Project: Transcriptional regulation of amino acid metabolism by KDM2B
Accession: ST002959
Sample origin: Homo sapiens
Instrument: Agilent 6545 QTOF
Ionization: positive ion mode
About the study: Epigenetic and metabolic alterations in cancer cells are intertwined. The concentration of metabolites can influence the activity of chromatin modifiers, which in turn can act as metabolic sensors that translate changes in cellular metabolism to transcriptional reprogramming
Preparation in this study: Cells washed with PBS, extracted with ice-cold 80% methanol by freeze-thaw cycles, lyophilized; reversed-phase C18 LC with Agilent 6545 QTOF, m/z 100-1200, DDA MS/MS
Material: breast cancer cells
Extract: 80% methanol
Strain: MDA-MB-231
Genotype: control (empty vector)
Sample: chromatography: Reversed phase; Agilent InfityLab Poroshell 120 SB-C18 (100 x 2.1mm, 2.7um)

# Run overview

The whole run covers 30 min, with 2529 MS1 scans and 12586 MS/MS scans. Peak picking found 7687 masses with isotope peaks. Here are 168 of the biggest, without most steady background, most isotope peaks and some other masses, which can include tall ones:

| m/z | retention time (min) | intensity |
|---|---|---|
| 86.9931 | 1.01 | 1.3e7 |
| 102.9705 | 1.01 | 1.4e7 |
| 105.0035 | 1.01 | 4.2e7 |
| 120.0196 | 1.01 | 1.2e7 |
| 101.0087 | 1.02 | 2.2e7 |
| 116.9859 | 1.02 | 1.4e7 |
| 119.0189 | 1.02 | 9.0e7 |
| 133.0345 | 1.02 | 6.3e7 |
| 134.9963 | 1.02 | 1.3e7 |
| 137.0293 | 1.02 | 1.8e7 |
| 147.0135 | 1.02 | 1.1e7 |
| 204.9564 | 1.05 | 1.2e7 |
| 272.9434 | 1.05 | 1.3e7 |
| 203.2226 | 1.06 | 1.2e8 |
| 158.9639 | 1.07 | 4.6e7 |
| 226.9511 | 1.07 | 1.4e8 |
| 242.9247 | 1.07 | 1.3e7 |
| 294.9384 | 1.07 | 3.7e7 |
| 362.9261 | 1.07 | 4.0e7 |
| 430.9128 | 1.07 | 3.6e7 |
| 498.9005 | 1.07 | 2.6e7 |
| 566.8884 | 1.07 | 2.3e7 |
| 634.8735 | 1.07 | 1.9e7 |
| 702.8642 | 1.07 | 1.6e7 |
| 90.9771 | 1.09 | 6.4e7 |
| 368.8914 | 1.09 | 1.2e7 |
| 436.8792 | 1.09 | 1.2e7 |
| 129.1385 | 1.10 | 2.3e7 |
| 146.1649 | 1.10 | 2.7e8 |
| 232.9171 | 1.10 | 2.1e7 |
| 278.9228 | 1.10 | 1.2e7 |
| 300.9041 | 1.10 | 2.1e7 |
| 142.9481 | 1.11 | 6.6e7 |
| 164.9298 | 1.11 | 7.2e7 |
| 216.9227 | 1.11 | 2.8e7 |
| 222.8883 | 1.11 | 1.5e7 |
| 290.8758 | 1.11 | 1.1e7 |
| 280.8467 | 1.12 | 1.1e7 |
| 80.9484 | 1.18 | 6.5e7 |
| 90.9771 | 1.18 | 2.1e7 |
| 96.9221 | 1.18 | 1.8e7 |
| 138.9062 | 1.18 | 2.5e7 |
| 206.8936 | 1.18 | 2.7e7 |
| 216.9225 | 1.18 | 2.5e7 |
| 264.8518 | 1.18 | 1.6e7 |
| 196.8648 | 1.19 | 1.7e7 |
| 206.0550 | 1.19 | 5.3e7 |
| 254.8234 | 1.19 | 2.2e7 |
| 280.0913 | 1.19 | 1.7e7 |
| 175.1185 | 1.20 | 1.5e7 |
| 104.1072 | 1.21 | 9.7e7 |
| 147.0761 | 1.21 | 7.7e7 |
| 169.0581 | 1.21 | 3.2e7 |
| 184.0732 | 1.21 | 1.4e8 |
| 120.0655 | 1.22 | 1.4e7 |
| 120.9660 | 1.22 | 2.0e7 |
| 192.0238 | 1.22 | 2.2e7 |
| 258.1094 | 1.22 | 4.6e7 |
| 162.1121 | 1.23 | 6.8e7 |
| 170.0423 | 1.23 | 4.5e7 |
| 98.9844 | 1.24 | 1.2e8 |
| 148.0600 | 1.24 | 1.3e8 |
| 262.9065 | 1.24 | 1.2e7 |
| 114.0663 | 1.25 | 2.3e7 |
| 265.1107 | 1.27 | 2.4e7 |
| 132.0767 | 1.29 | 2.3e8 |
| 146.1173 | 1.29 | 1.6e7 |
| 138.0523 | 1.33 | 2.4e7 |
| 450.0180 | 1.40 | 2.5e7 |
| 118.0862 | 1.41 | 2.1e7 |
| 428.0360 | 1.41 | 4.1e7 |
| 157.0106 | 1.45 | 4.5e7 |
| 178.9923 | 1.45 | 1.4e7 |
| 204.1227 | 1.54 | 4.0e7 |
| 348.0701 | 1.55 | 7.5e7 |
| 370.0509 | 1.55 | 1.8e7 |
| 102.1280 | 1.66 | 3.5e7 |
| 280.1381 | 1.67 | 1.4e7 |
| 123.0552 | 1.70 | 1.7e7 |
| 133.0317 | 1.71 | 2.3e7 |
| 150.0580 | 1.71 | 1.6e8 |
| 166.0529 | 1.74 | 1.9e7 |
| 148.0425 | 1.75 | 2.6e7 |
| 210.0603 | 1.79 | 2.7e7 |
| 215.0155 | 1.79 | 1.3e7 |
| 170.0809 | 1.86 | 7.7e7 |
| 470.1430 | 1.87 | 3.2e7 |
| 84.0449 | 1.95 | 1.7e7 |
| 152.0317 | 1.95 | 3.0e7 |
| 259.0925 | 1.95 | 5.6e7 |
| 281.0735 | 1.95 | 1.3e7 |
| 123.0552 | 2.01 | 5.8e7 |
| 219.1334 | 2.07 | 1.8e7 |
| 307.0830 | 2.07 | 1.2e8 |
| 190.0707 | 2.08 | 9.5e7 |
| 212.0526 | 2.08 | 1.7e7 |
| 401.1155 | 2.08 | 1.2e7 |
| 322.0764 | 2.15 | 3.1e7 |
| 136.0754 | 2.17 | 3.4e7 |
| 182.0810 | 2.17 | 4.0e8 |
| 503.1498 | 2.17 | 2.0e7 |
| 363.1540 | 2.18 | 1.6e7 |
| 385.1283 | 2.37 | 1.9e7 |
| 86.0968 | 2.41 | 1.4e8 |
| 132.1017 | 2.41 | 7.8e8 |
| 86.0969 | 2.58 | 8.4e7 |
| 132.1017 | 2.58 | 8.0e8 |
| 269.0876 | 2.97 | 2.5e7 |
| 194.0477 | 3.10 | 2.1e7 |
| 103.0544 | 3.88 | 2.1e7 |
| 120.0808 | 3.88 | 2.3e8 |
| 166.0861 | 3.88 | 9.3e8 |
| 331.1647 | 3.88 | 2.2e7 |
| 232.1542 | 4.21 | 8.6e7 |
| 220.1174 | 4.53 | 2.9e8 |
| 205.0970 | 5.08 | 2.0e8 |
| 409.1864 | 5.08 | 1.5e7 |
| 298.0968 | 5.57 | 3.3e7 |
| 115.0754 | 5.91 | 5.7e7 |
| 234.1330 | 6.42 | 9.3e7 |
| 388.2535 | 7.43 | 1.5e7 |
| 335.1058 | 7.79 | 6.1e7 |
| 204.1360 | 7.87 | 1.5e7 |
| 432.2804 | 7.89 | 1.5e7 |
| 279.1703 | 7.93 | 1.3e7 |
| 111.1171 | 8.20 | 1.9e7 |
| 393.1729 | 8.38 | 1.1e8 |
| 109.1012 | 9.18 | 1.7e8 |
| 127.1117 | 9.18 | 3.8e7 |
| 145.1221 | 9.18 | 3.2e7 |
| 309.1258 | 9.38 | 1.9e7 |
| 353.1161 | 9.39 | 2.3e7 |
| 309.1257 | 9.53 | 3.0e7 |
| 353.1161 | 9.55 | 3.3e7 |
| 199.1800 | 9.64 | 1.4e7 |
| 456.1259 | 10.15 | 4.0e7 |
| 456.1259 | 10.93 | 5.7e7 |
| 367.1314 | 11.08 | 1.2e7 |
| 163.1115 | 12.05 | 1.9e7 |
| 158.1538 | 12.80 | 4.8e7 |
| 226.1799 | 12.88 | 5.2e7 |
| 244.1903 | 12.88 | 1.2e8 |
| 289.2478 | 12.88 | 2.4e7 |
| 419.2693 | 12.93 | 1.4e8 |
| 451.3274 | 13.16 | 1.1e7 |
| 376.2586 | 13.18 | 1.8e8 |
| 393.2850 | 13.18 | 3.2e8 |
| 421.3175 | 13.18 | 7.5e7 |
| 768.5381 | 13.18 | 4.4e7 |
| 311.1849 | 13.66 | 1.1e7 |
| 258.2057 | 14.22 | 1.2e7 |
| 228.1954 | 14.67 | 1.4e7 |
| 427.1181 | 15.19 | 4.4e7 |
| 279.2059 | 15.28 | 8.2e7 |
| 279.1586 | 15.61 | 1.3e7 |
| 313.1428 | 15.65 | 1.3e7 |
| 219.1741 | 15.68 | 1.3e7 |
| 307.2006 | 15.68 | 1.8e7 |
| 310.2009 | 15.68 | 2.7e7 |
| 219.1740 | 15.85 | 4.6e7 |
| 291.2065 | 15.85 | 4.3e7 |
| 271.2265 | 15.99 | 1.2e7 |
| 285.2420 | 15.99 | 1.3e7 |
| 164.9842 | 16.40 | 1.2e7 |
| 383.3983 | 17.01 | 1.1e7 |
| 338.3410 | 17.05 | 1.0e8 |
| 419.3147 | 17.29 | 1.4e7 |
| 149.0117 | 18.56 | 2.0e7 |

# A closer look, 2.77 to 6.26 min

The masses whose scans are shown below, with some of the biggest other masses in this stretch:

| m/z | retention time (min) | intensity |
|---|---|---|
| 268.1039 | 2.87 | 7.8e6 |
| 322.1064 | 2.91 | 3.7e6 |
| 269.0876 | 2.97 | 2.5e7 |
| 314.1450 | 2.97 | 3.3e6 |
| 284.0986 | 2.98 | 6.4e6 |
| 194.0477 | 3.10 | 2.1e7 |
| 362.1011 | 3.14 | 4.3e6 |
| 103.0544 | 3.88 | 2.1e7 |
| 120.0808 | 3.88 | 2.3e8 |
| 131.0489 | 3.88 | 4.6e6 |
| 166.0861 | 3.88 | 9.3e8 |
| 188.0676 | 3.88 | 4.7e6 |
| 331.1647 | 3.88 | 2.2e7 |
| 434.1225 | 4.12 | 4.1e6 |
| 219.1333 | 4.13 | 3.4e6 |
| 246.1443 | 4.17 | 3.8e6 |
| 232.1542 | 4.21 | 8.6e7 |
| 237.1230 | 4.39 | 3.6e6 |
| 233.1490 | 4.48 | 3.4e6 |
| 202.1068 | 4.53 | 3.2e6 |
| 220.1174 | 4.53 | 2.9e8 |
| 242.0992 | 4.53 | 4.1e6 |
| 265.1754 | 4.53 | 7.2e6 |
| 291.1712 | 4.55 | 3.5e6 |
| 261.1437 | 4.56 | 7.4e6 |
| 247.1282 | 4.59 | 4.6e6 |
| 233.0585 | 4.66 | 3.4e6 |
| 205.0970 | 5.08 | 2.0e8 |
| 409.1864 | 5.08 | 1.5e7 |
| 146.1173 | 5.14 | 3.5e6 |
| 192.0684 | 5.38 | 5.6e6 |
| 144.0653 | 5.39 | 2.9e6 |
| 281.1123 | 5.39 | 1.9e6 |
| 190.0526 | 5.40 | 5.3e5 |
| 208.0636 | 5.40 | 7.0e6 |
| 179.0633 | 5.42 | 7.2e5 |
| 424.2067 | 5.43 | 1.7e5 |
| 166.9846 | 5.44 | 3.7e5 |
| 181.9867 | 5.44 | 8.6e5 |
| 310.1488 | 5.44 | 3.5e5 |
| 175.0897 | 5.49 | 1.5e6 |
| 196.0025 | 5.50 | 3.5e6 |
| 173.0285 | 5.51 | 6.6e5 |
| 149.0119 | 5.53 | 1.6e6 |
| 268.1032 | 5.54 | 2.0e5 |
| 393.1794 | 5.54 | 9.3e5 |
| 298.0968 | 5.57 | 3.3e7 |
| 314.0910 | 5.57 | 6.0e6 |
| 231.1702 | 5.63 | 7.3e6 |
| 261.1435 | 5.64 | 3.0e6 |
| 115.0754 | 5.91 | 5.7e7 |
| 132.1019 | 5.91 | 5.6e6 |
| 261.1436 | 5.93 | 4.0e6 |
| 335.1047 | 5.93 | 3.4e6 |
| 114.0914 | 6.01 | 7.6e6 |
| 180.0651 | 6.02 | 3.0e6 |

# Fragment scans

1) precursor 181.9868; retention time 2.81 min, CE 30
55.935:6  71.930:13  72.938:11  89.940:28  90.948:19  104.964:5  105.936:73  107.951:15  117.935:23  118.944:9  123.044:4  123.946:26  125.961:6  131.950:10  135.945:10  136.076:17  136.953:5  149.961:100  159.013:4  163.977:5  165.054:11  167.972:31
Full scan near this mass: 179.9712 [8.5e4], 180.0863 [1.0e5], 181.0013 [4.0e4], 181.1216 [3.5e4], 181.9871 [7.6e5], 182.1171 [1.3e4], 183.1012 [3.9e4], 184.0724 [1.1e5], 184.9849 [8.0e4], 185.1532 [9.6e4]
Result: Reads as inorganic or metal-containing ion. Estimated probability 0.80.

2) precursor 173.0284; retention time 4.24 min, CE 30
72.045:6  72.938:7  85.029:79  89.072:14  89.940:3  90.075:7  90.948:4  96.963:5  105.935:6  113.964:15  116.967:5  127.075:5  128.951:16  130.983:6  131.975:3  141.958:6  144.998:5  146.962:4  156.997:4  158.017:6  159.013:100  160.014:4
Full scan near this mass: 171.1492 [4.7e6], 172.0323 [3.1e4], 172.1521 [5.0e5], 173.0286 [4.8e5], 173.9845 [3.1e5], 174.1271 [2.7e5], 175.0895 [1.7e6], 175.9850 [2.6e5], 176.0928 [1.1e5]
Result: Reads as inorganic or metal-containing ion. A better scan would help confirm this. Estimated probability 0.78.

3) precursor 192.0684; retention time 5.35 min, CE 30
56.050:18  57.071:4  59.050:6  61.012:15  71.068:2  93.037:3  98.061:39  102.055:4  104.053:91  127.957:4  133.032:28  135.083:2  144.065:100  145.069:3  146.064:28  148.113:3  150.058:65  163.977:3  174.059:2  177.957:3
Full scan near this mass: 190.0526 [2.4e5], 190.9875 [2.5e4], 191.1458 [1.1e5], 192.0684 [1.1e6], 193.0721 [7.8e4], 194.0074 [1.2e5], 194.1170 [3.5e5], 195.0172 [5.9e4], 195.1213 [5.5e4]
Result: [M+H]+, C7H13NO3S, CSCCC(NC(C)=O)C(=O)O, N-acetyl-dl-methionine [level 2] Ambiguous: CCCC(=O)NC(CS)C(=O)O fits too. Class: Organic acids and derivatives > Carboxylic acids and derivatives.
Peak assignments: 174.059: C7H12NO2S+ loss of H2O | 150.058: C5H12NO2S+ loss of C2H2O | 146.064: C6H12NOS+ loss of CH2O2 | 144.065: C6H10NO3+ loss of CH4S | 133.032: C5H9O2S+ loss of C2H5NO | 104.053: C4H10NS+ loss of C3H4O3 | 102.055: C4H8NO2+ loss of C3H6OS | 98.061: C5H8NO+ loss of C2H6O2S | 61.012: C2H5S+ loss of C5H9NO3 | 56.050: C3H6N+ loss of C4H8O3S

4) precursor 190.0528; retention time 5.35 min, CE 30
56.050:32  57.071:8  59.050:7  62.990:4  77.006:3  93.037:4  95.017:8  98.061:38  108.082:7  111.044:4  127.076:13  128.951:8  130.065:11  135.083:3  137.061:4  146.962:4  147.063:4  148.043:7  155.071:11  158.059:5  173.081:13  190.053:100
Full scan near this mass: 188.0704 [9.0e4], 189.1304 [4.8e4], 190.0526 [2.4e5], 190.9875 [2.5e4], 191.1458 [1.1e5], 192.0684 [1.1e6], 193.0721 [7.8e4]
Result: Best ion formula, uncertain: C7H12NO3S+. Estimated probability 0.61.
Peak assignments: 190.053: precursor | 148.043: C5H10NO2S+ loss of C2H2O | 127.076: C7H11O2+ loss of HNOS | 111.044: C6H7O2+ loss of CH5NOS | 108.082: C7H10N+ loss of H2O3S | 98.061: C5H8NO+ loss of C2H4O2S | 95.017: C2H7O2S+ loss of C5H5NO | 93.037: C3H9OS+ loss of C4H3NO2 | 77.006: C2H5OS+ loss of C5H7NO2 | 62.990: CH3OS+ loss of C6H9NO2 | 59.050: C3H7O+ loss of C4H5NO2S | 57.071: C4H9+ loss of C3H3NO3S | 56.050: C3H6N+ loss of C4H6O3S

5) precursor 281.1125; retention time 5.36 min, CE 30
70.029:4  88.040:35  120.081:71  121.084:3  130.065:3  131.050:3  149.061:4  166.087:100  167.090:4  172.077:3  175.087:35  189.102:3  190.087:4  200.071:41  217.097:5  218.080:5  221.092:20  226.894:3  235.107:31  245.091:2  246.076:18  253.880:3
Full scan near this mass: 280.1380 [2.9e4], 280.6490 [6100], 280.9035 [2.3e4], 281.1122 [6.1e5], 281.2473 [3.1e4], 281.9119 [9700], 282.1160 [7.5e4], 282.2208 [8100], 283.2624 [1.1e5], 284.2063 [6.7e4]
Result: Neutral formula C13H16N2O5 ([M+H]+); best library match Asp-Phe, SMILES C(c1ccccc1)C(NC(=O)C(N)CC(=O)O)C(=O)O. Isomers are not excluded.
Peak assignments: 246.076: C13H12NO4+ loss of H2O + NH3 | 221.092: C11H13N2O3+ loss of C2H4O2 | 200.071: C12H10NO2+ | 190.087: C11H12NO2+ loss of C2H5NO3 | 189.102: C11H13N2O+ loss of C2H4O4 | 175.087: C10H11N2O+ loss of C3H6O4 | 172.077: C11H10NO+ loss of C2H7NO4 | 166.087: C9H12NO2+ loss of C4H5NO3 | 149.061: C9H9O2+ loss of C4H8N2O3 | 131.050: C9H7O+ loss of C4H10N2O4 | 130.065: C9H8N+ loss of C4H9NO5 | 120.081: C8H10N+ phenylalanine immonium | 88.040: C3H6NO2+ loss of C10H11NO3 | 70.029: C3H4NO+

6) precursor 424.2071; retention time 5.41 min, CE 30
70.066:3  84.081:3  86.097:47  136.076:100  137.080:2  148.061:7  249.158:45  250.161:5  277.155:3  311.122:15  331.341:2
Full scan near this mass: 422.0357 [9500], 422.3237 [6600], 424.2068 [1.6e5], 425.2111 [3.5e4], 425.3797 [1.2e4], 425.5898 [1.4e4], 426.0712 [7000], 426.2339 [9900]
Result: Likely formula C20H29N3O7 ([M+H]+, ion C20H30N3O7+). Estimated probability 0.97.
Candidates for C20H29N3O7 [M+H]+, with the chance of each: Tyr-Leu-Glu, CC(C)CC(NC(=O)C(N)Cc1ccc(O)cc1)C(=O)NC(CCC(=O)O)C(=O)O: 0.49 | Tyr-Ile-Glu, CCC(C)C(NC(=O)C(N)Cc1ccc(O)cc1)C(=O)NC(CCC(=O)O)C(=O)O: 0.05 | something else: 0.46
Peak assignments: 148.061: C5H10NO4+ | 136.076: C8H10NO+ | 86.097: C5H12N+

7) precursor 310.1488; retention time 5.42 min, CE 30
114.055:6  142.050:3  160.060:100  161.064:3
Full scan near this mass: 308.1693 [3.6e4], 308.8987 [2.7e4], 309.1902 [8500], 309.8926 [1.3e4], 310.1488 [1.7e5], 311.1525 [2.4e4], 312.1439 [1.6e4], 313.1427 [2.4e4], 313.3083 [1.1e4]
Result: Likely formula C12H23NO8 ([M+H]+, ion C12H24NO8+). Estimated probability 0.99. Likely class: Carboxylic acids and derivatives.
Candidates for C12H23NO8 [M+H]+, with the chance of each: O=C(O)COCC(=O)NCCOCCOCCOCCO: 0.22 | something else: 0.78
Peak assignments: 160.060: C6H10NO4+ loss of C6H14O4 | 114.055: C5H8NO2+ loss of C7H16O6

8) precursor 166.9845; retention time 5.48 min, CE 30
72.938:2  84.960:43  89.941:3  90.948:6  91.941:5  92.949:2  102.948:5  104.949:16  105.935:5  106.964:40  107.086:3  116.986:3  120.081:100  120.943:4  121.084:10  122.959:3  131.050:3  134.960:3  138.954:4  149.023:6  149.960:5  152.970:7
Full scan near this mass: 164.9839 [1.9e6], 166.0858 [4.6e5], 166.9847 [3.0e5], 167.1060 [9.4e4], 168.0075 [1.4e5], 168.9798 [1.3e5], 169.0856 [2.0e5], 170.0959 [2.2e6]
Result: Reads as inorganic or metal-containing ion. Estimated probability 0.80.

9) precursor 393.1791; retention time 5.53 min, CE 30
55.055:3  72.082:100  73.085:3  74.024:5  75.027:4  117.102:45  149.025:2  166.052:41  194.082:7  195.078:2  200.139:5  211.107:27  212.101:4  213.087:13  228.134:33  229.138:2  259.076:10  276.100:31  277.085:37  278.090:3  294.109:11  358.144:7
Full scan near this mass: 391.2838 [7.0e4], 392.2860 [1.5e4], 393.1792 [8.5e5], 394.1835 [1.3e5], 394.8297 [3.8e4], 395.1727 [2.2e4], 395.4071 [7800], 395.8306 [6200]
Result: Likely formula C15H28N4O6S ([M+H]+, ion C15H29N4O6S+). Estimated probability 0.99. Likely class: Polypeptides.
Candidates for C15H28N4O6S [M+H]+, with the chance of each: CC(C)C(N)C(=O)NC(CCC(N)=O)C(=O)NC(CCS(C)=O)C(=O)O (in silico): 0.22 | something else: 0.78
Peak assignments: 358.144: C15H24N3O5S+ loss of H2O + NH3 | 277.085: C10H17N2O5S+ loss of C5H12N2O | 259.076: C10H15N2O4S+ loss of C5H14N2O2 | 228.134: C10H18N3O3+ loss of C5H11NO3S | 213.087: C9H13N2O4+ loss of C6H16N2O2S | 194.082: C10H12NO3+ | 117.102: C5H13N2O+ | 74.024: C2H4NO2+ | 72.082: C4H10N+

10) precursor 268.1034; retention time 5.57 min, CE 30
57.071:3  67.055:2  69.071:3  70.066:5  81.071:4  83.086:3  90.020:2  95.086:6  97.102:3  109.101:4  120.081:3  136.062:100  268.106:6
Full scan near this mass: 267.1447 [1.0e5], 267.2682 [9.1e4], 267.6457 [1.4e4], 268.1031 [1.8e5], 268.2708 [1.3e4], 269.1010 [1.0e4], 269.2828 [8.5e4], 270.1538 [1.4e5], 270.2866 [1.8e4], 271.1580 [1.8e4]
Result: [M+H]+ of C10H13N5O4; probably Adenosine, Nc1ncnc2c1ncn2C1OC(CO)C(O)C1O or a near isomer. Estimated probability 0.79.
Candidates for C10H13N5O4 [M+H]+, with the chance of each: Adenosine, Nc1ncnc2c1ncn2C1OC(CO)C(O)C1O: 0.40 | something else: 0.60
Peak assignments: 268.106: precursor | 136.062: C5H6N5+ loss of C5H8O4 | 95.086: C7H11+ loss of C3H3N5O4 | 70.066: C4H8N+ loss of C6H6N4O4

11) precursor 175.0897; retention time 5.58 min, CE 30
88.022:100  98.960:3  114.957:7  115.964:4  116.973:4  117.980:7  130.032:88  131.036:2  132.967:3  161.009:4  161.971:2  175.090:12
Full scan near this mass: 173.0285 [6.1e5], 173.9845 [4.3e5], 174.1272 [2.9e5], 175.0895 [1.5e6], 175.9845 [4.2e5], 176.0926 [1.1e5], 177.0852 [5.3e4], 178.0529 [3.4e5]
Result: Likely formula C7H14N2OS ([M+H]+, ion C7H15N2OS+). Estimated probability 0.89.
Candidates for C7H14N2OS [M+H]+, with the chance of each: N,N-dimethylmorpholine-4-carbothioamide, CN(C)C(=S)N1CCOCC1: 0.37 | something else: 0.63
Peak assignments: 175.090: precursor | 130.032: C5H8NOS+ loss of C2H7N | 88.022: C3H6NS+ loss of C4H9NO

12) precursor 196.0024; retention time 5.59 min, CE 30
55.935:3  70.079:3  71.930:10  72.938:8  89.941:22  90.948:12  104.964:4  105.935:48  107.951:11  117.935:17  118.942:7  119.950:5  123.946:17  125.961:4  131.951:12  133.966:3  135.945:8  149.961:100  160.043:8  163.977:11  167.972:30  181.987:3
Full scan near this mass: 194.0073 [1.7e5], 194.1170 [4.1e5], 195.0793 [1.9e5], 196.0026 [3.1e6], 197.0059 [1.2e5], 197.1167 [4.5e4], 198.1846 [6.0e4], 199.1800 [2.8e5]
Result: Reads as inorganic or metal-containing ion. Estimated probability 0.80.

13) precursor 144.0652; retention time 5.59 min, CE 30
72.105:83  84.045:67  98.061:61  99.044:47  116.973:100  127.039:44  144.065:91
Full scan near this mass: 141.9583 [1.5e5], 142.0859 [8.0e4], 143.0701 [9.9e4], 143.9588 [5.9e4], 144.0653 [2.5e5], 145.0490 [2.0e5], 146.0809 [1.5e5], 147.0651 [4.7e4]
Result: Ion formula C6H10NO3+; adduct and structure open. Estimated probability 0.98.
Candidates, with the chance of each: Glutamic acid gamma methyl ester, COC(=O)CCC(N)C(=O)O as [M+H-H2O]+: 0.08 | NC(=O)CC=CCC(=O)O as [M+H]+ (in silico): 0.07 | something else: 0.85
Peak assignments: 144.065: precursor | 127.039: C6H7O3+ loss of NH3 | 99.044: C5H7O2+ loss of CH3NO | 98.061: C5H8NO+ loss of CH2O2 | 84.045: C4H6NO+ loss of C2H4O2

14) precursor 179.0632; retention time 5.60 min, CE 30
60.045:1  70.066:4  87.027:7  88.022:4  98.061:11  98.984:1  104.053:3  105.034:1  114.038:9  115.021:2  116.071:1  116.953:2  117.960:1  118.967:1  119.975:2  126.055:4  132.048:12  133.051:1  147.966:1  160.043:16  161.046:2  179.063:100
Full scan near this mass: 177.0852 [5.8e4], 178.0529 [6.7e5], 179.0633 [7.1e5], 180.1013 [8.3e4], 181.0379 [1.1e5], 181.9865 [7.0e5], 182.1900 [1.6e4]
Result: Reads as inorganic or metal-containing ion. A better scan would help confirm this. Estimated probability 0.78.

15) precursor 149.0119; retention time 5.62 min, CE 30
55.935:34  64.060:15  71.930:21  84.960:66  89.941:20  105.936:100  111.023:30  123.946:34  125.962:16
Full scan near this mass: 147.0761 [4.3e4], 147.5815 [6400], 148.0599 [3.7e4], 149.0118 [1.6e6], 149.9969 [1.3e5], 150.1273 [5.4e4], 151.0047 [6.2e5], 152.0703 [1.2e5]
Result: Reads as inorganic or metal-containing ion. Estimated probability 0.80.

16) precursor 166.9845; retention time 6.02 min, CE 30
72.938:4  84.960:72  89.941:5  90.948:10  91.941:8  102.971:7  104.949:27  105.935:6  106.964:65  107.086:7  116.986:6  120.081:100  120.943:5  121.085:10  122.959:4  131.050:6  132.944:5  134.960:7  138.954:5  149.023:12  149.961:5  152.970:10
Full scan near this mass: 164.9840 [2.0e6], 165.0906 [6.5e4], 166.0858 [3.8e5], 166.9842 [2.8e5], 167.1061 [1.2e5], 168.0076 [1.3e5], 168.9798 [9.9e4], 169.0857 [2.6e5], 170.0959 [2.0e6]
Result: Reads as inorganic or metal-containing ion. Estimated probability 0.80.

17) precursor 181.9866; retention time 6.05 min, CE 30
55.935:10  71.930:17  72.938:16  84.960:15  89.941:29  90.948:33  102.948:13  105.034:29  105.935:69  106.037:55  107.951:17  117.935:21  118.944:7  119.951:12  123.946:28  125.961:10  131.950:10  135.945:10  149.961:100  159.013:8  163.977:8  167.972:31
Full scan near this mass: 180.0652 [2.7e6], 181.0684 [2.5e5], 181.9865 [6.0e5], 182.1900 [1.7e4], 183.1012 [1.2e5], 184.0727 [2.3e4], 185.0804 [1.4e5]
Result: Reads as inorganic or metal-containing ion. Estimated probability 0.80.

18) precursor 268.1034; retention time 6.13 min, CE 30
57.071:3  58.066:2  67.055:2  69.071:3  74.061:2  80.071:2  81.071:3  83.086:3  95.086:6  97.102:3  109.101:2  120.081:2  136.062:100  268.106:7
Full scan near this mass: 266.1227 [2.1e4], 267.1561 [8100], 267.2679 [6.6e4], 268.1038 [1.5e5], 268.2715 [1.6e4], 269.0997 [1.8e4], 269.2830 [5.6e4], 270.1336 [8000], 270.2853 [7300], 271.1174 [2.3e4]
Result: [M+H]+ of C10H13N5O4; probably Adenosine, Nc1ncnc2c1ncn2C1OC(CO)C(O)C1O or a near isomer. Estimated probability 0.79. Likely class: Purine nucleosides.
Candidates for C10H13N5O4 [M+H]+, with the chance of each: Adenosine, Nc1ncnc2c1ncn2C1OC(CO)C(O)C1O: 0.39 | something else: 0.61
Peak assignments: 268.106: precursor | 136.062: C5H6N5+ loss of C5H8O4 | 95.086: C7H11+ loss of C3H3N5O4

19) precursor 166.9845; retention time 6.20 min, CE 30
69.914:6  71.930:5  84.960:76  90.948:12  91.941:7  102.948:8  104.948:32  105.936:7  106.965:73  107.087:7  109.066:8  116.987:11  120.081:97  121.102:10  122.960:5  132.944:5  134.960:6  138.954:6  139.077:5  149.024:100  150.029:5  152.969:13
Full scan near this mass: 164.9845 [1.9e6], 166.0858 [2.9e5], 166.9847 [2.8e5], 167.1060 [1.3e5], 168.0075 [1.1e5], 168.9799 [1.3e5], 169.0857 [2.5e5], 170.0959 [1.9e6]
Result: Reads as inorganic or metal-containing ion. Estimated probability 0.80.

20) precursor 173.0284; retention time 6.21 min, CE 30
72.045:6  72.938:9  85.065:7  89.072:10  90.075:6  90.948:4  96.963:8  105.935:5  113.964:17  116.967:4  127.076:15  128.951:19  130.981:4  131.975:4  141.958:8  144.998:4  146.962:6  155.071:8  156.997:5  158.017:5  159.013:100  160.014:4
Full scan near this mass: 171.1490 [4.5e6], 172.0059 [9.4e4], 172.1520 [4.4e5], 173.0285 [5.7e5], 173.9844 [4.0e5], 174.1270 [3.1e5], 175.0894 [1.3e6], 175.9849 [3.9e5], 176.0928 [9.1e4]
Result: Reads as inorganic or metal-containing ion. Estimated probability 0.80.

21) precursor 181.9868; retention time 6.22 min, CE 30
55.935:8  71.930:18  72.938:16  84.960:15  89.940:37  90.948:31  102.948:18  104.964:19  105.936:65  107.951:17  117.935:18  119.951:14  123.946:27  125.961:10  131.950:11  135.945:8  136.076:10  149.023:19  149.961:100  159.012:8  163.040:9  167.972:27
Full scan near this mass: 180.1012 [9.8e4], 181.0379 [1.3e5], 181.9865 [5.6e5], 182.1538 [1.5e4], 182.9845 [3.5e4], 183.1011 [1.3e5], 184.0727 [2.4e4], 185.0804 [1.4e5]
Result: Reads as inorganic or metal-containing ion. Estimated probability 0.80.

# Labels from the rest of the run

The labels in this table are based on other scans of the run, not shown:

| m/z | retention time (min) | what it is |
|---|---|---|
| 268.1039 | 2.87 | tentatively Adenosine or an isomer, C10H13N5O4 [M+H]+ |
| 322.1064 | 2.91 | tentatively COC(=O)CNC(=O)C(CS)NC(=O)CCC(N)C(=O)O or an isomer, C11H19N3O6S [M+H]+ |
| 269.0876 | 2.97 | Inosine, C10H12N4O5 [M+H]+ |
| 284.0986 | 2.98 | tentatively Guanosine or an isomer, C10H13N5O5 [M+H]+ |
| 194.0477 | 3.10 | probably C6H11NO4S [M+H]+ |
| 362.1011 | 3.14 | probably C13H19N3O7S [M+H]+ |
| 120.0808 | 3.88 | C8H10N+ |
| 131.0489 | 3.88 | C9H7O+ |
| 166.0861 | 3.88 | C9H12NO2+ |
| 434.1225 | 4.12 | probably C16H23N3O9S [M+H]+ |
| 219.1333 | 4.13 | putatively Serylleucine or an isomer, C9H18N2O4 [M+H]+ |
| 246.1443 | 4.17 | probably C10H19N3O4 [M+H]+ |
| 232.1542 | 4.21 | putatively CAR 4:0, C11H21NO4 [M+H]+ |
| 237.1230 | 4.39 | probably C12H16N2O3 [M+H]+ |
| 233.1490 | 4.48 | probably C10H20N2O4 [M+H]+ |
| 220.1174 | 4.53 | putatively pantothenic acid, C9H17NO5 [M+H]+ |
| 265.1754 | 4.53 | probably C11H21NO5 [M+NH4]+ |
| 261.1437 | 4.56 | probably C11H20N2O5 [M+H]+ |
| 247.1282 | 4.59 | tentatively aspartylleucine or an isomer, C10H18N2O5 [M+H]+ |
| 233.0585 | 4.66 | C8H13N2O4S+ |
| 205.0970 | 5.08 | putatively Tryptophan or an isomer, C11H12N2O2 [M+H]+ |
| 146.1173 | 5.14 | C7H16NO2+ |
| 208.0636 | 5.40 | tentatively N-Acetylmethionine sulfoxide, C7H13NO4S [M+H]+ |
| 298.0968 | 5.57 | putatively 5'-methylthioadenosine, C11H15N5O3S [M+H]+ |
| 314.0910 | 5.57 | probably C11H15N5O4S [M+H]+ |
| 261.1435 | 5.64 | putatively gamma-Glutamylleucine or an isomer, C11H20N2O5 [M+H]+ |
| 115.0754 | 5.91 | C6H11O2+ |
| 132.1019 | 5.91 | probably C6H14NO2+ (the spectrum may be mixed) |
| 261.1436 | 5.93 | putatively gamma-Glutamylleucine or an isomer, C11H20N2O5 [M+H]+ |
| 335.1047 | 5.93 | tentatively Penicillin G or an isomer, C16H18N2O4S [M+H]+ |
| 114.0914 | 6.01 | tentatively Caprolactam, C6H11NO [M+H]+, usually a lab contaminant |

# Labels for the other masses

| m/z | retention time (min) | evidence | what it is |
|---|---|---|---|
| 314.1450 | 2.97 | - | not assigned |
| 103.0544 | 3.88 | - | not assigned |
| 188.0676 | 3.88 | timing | probably [M+Na]+ of the molecule that gives 166.0861 (C9H11NO2) |
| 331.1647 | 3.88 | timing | probably [2M+H]+ of the molecule that gives 166.0861 (C9H11NO2) |
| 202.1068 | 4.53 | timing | probably [M+H-H2O]+ of the molecule that gives 220.1174 (putatively pantothenic acid) |
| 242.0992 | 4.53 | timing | probably [M+Na]+ of the molecule that gives 220.1174 (putatively pantothenic acid) |
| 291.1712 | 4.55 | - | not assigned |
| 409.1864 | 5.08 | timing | probably [2M+H]+ of the molecule that gives 205.0970 (putatively Tryptophan or an isomer) |
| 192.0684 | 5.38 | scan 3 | putatively N-acetyl-dl-methionine or an isomer, C7H13NO3S [M+H]+ |
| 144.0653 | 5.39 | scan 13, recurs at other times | C6H10NO3+ (perhaps background, or a peak's tail) |
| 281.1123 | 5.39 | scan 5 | putatively Asp-Phe, C13H16N2O5 [M+H]+ |
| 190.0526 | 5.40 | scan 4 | tentatively C7H12NO3S+ |
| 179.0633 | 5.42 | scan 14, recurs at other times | probably an inorganic or metal-containing ion (perhaps background, or a peak's tail) |
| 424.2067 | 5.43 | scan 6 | probably C20H29N3O7 [M+H]+ |
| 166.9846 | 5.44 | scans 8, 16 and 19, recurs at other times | probably an inorganic or metal-containing ion (perhaps background, or a peak's tail) |
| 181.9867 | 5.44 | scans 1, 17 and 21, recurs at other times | probably an inorganic or metal-containing ion (perhaps background, or a peak's tail) |
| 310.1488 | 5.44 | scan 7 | probably C12H23NO8 [M+H]+ |
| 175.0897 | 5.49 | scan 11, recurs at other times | probably C7H14N2OS [M+H]+ (perhaps background, or a peak's tail) |
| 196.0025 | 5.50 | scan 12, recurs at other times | probably an inorganic or metal-containing ion (perhaps background, or a peak's tail) |
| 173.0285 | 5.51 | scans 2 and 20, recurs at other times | probably an inorganic or metal-containing ion (perhaps background, or a peak's tail) |
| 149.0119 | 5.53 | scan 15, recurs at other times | probably an inorganic or metal-containing ion (perhaps background, or a peak's tail) |
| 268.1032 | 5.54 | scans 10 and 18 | likely Adenosine or an isomer, C10H13N5O4 [M+H]+ |
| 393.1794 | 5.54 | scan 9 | probably C15H28N4O6S [M+H]+ |
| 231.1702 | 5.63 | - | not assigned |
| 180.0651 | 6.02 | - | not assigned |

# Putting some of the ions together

- At 3.88 min, 3 masses probably come from one molecule, C9H11NO2: 166.0861 [M+H]+, 188.0676 [M+Na]+ and 331.1647 [2M+H]+.
- At 4.53 min, 3 masses probably come from one molecule, putatively pantothenic acid (C9H17NO5): 220.1174 [M+H]+, 242.0992 [M+Na]+ and 202.1068 [M+H-H2O]+.
- At 5.08 min, 2 masses probably come from one molecule, putatively Tryptophan or an isomer (C11H12N2O2): 205.0970 [M+H]+ and 409.1864 [2M+H]+.